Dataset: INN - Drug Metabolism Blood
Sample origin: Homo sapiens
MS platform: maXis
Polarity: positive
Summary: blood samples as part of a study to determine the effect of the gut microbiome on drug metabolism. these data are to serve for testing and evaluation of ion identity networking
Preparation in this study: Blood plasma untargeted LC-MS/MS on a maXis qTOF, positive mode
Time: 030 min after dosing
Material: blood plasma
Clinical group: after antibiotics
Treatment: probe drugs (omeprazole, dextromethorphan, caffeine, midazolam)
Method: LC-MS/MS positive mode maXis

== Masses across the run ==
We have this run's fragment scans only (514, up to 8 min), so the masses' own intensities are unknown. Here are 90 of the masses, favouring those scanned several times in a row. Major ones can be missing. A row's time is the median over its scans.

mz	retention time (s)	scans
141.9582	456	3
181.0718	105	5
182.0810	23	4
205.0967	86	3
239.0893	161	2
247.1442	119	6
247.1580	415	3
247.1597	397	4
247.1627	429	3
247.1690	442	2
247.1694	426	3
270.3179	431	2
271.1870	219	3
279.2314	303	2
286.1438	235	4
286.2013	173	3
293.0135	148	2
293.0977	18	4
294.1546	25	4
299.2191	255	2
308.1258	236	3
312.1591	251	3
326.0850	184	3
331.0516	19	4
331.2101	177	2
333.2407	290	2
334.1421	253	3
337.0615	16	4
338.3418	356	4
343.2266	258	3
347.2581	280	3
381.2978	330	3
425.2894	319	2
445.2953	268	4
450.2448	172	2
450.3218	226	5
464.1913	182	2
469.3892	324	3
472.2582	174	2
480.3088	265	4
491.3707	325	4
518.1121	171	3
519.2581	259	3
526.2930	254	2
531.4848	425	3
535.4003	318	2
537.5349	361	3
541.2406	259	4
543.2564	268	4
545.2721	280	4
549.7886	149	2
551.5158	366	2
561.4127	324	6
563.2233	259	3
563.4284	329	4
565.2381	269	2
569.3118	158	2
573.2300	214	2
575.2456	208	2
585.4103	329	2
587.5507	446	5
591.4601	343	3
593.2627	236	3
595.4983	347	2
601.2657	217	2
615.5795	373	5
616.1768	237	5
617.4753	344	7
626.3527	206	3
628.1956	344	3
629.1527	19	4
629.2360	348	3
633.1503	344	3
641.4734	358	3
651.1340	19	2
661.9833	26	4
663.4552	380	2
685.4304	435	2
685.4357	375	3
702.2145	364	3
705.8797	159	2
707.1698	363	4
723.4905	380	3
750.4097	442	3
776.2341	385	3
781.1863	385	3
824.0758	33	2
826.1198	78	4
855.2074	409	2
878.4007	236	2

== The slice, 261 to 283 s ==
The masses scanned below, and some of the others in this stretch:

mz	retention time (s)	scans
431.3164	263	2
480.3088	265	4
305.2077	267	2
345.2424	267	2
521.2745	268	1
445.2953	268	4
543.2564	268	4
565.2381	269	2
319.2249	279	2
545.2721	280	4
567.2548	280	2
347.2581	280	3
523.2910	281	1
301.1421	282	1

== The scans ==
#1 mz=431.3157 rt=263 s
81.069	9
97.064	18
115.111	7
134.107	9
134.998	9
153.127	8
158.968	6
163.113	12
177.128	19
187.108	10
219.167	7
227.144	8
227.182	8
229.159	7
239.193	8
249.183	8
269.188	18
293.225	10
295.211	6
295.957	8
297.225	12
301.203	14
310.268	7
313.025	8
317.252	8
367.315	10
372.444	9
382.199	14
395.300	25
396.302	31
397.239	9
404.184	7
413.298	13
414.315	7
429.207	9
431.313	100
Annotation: Ion formula probably C27H43O4+.

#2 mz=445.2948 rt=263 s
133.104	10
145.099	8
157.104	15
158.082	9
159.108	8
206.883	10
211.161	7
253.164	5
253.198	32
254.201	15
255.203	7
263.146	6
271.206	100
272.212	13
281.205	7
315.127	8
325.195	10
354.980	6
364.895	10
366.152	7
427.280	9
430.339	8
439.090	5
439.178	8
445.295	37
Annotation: Ion formula probably C27H41O5+.
Ranked candidates for C27H40O5 [M+H]+:
- CC12CCC3C(CC=C4CC(OC(=O)CCCCCCC(=O)O)CCC43C)C1CCC2=O (27%)
- other (73%)
Peaks:
- 445.295 precursor
- 427.280 C27H39O4+
- 271.206 C19H27O+
- 253.198 C19H25+

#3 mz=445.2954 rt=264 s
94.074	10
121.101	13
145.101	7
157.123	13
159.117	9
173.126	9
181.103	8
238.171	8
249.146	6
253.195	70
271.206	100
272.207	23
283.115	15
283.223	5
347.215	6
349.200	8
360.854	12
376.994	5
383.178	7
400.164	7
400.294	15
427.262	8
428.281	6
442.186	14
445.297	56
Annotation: Likely formula C27H40O5 ([M+H]+, ion C27H41O5+). A better scan would help confirm this.
Peaks:
- 445.297 precursor
- 349.200 C20H29O5+
- 271.206 C19H27O+
- 253.195 C19H25+
- 249.146 C15H21O3+
- 181.103 C14H13+
- 159.117 C12H15+
- 157.123 C9H17O2+
- 145.101 C11H13+
- 121.101 C9H13+

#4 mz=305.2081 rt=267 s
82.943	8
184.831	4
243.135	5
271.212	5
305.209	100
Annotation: Ion formula probably C19H29O3+. May be an in-source fragment.

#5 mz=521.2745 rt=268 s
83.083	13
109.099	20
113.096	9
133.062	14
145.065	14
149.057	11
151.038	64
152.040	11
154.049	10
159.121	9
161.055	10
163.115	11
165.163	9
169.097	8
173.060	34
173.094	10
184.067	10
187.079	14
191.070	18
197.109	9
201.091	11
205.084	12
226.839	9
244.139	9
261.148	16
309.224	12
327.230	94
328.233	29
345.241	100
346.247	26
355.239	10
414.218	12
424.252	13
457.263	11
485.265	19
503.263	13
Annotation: Ion formula probably C28H41O9+.
Peaks:
- 503.263 C28H39O8+
- 457.263 C27H37O6+
- 355.239 C27H31+
- 345.241 C22H33O3+
- 327.230 C22H31O2+
- 261.148 C16H21O3+
- 205.084 C12H13O3+
- 201.091 C13H13O2+
- 191.070 C11H11O3+
- 173.094 C12H13O+
- 173.060 C11H9O2+
- 165.163 C12H21+
- 151.038 C8H7O3+
- 145.065 C10H9O+
- 113.096 C7H13O+

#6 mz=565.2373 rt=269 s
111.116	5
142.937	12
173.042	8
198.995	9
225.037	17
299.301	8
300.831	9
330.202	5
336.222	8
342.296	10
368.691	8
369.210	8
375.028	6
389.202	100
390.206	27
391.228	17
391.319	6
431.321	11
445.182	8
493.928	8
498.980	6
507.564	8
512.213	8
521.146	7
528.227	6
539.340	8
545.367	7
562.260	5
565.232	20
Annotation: Mass differences fit C6H8O6 to 389.202. Small ions: 111.116 C8H15+.

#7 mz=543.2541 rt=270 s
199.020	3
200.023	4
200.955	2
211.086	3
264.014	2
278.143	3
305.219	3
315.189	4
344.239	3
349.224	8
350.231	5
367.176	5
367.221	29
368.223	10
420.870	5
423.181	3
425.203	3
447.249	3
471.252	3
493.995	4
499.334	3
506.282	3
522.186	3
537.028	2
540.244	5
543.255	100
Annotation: Likely formula C28H40O9 ([M+Na]+, ion C28H40NaO9+). A better scan would help confirm this.
Ranked candidates for C28H40O9 [M+Na]+:
- CC(=O)C1(OC2OC(C(=O)O)C(O)C(O)C2O)CCC2C3CC(C)C4=CC(=O)CCC4(C)C3CCC21C (37%)
- CC(=O)C1C(OC2OC(C(=O)O)C(O)C(O)C2O)CC2C3CC(C)C4=CC(=O)CCC4(C)C3CCC21C (13%)
- other (50%)
Peaks:
- 543.255 precursor
- 447.249 C27H36NaO4+
- 367.221 C22H32NaO3+
- 349.224 C17H33O7+

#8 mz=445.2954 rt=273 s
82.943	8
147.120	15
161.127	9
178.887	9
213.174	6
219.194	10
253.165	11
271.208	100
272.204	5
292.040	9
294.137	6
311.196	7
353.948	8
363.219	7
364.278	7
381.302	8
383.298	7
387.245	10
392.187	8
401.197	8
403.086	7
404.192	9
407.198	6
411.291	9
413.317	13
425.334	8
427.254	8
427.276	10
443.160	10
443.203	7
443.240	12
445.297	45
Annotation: Likely formula C27H40O5 ([M+H]+, ion C27H41O5+). A better scan would help confirm this.
Peaks:
- 445.297 precursor
- 383.298 C26H39O2+
- 363.219 C21H31O5+
- 271.208 C19H27O+
- 219.194 C12H27O3+

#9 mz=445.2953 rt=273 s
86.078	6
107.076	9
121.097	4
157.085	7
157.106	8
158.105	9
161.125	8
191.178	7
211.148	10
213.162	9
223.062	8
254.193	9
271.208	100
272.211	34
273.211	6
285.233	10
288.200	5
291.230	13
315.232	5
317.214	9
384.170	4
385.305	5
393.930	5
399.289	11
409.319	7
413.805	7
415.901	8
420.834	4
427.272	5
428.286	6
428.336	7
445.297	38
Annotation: Ion formula probably C27H41O5+.
Ranked candidates for C27H40O5 [M+H]+:
- CC12CCC3C(CC=C4CC(OC(=O)CCCCCCC(=O)O)CCC43C)C1CCC2=O (22%)
- other (78%)
Peaks:
- 445.297 precursor
- 399.289 C26H39O3+
- 317.214 C20H29O3+
- 315.232 C21H31O2+
- 291.230 C19H31O2+
- 271.208 C19H27O+
- 223.062 C11H11O5+
- 213.162 C16H21+
- 211.148 C16H19+
- 191.178 C14H23+
- 157.085 C8H13O3+

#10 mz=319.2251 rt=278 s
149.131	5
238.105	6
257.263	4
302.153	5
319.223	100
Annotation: Ion formula probably C20H31O3+. A better scan would help confirm this.

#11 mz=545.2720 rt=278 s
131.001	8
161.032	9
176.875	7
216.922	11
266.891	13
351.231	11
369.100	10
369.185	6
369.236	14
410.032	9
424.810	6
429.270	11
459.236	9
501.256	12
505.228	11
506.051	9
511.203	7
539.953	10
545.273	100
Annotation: Ion formula probably C28H42NaO9+. A better scan would help confirm this.

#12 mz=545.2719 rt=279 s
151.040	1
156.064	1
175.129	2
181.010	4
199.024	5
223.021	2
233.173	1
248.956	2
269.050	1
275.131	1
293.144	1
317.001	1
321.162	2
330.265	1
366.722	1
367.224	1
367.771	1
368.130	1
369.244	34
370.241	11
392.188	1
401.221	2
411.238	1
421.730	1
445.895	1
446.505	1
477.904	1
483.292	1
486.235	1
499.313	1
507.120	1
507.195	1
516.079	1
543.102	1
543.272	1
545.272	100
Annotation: Ion formula probably C28H42NaO9+. A better scan would help confirm this.
Peaks:
- 545.272 precursor
- 401.221 C20H33O8+
- 223.021 C8H8NaO6+
- 181.010 C6H6NaO5+
- 151.040 C8H7O3+

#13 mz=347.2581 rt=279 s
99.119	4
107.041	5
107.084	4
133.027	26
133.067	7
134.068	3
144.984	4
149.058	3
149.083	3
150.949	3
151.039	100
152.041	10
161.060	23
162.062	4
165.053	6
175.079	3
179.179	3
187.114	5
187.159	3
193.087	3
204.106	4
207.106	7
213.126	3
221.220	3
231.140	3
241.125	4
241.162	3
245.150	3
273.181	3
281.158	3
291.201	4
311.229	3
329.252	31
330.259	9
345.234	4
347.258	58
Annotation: Likely formula C22H34O3 ([M+H]+, ion C22H35O3+). A better scan would help confirm this.
Ranked candidates for C22H34O3 [M+H]+:
- Ginkgolic acid, CCCCCCC=CCCCCCCCc1cccc(O)c1C(=O)O (21%)
- 6-((Z)-pentadec-10-en-1-yl)salicylic acid, CCCCC=CCCCCCCCCCc1cccc(O)c1C(=O)O (3%)
- other (76%)
Peaks:
- 347.258 precursor
- 161.060 C10H9O2+
- 151.039 C8H7O3+
- 133.027 C8H5O2+
- 99.119 C7H15+

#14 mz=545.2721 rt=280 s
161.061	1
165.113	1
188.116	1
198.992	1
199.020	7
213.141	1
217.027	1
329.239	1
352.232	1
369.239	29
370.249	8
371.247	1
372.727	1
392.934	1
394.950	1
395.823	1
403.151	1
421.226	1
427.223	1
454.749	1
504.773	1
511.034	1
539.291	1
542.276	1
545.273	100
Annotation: Likely formula C28H42O9 ([M+Na]+, ion C28H42NaO9+).
Peaks:
- 545.273 precursor
- 369.239 C22H34NaO3+

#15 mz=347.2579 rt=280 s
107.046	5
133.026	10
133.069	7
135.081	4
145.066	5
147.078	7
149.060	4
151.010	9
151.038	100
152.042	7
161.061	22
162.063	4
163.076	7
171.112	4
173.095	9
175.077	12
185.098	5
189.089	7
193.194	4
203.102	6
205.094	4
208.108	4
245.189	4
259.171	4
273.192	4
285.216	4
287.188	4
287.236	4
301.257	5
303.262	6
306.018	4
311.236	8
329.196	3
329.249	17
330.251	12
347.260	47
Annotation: [M+H]+ of C22H34O3; a weak lead is Ginkgolic acid, CCCCCCC=CCCCCCCCc1cccc(O)c1C(=O)O or something close to it.
Peaks:
- 347.260 precursor
- 329.249 C22H33O2+
- 311.236 C22H31O+
- 245.189 C17H25O+
- 193.194 C14H25+
- 185.098 C13H13O+
- 175.077 C11H11O2+
- 173.095 C12H13O+
- 163.076 C10H11O2+
- 161.061 C10H9O2+
- 151.038 C8H7O3+
- 145.066 C10H9O+
- 135.081 C9H11O+

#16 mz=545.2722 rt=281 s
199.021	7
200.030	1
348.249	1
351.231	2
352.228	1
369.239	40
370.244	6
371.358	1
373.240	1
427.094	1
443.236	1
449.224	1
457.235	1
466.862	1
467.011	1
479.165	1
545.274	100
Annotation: Likely formula C28H42O9 ([M+Na]+, ion C28H42NaO9+).
Peaks:
- 545.274 precursor
- 369.239 C22H34NaO3+
- 199.021 C6H8NaO6+

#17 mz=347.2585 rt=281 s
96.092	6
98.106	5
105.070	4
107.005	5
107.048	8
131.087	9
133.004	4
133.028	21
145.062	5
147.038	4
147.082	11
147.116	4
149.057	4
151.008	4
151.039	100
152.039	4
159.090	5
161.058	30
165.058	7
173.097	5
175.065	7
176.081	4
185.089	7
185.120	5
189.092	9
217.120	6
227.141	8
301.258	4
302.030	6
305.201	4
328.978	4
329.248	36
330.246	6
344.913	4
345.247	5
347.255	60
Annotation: [M+H]+ of C22H34O3; a weak lead is Ginkgolic acid, CCCCCCC=CCCCCCCCc1cccc(O)c1C(=O)O or something close to it.
Peaks:
- 347.255 precursor
- 329.248 C22H33O2+
- 189.092 C12H13O2+
- 173.097 C12H13O+
- 161.058 C10H9O2+
- 151.039 C8H7O3+
- 147.082 C10H11O+
- 133.028 C8H5O2+
- 131.087 C10H11+
- 107.048 C7H7O+

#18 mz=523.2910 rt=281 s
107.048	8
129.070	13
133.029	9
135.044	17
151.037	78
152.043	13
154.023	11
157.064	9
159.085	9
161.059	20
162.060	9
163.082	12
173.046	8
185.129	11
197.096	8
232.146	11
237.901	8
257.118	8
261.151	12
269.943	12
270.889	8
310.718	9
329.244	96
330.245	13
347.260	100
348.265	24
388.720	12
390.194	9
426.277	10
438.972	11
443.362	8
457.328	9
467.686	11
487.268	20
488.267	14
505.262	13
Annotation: Comes out with scan 14, and together they fit one molecule, C28H42O9, as [M+Na]+ there and [M+H]+ here. So this ion is probably C28H43O9+.
Peaks:
- 487.268 C28H39O7+
- 347.260 C22H35O3+
- 329.244 C22H33O2+
- 261.151 C16H21O3+
- 257.118 C16H17O3+
- 197.096 C14H13O+
- 173.046 C7H9O5+
- 161.059 C10H9O2+
- 157.064 C11H9O+
- 151.037 C8H7O3+
- 135.044 C8H7O2+
- 133.029 C8H5O2+
- 129.070 C10H9+
- 107.048 C7H7O+

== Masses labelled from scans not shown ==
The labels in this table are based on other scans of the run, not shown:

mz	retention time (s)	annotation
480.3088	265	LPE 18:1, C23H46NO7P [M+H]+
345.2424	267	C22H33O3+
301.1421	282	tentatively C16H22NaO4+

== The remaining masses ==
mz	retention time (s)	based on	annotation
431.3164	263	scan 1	tentatively C27H43O4+
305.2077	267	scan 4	tentatively C19H29O3+
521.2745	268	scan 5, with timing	probably [M+H]+ of the molecule that gives 543.2564 (C28H40O9)
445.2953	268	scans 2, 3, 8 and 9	probably C27H40O5 [M+H]+
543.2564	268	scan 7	probably C28H40O9 [M+Na]+
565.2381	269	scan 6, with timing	probably [M+2Na-H]+ of the molecule that gives 543.2564 (C28H40O9)
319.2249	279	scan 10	tentatively C20H31O3+
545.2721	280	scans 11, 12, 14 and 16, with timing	probably [M+Na]+ of the molecule that gives 523.2910 (C28H42O9)
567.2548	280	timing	probably [M+2Na-H]+ of the molecule that gives 523.2910 (C28H42O9)
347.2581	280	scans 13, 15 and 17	tentatively Ginkgolic acid or an isomer, C22H34O3 [M+H]+
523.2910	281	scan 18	probably C28H42O9 [M+H]+

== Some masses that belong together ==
- At 268 s, 3 masses probably come from one molecule, C28H40O9: 543.2564 [M+Na]+, 521.2745 [M+H]+ and 565.2381 [M+2Na-H]+.
- At 281 s, 3 masses probably come from one molecule, C28H42O9: 523.2910 [M+H]+, 545.2721 [M+Na]+ and 567.2548 [M+2Na-H]+.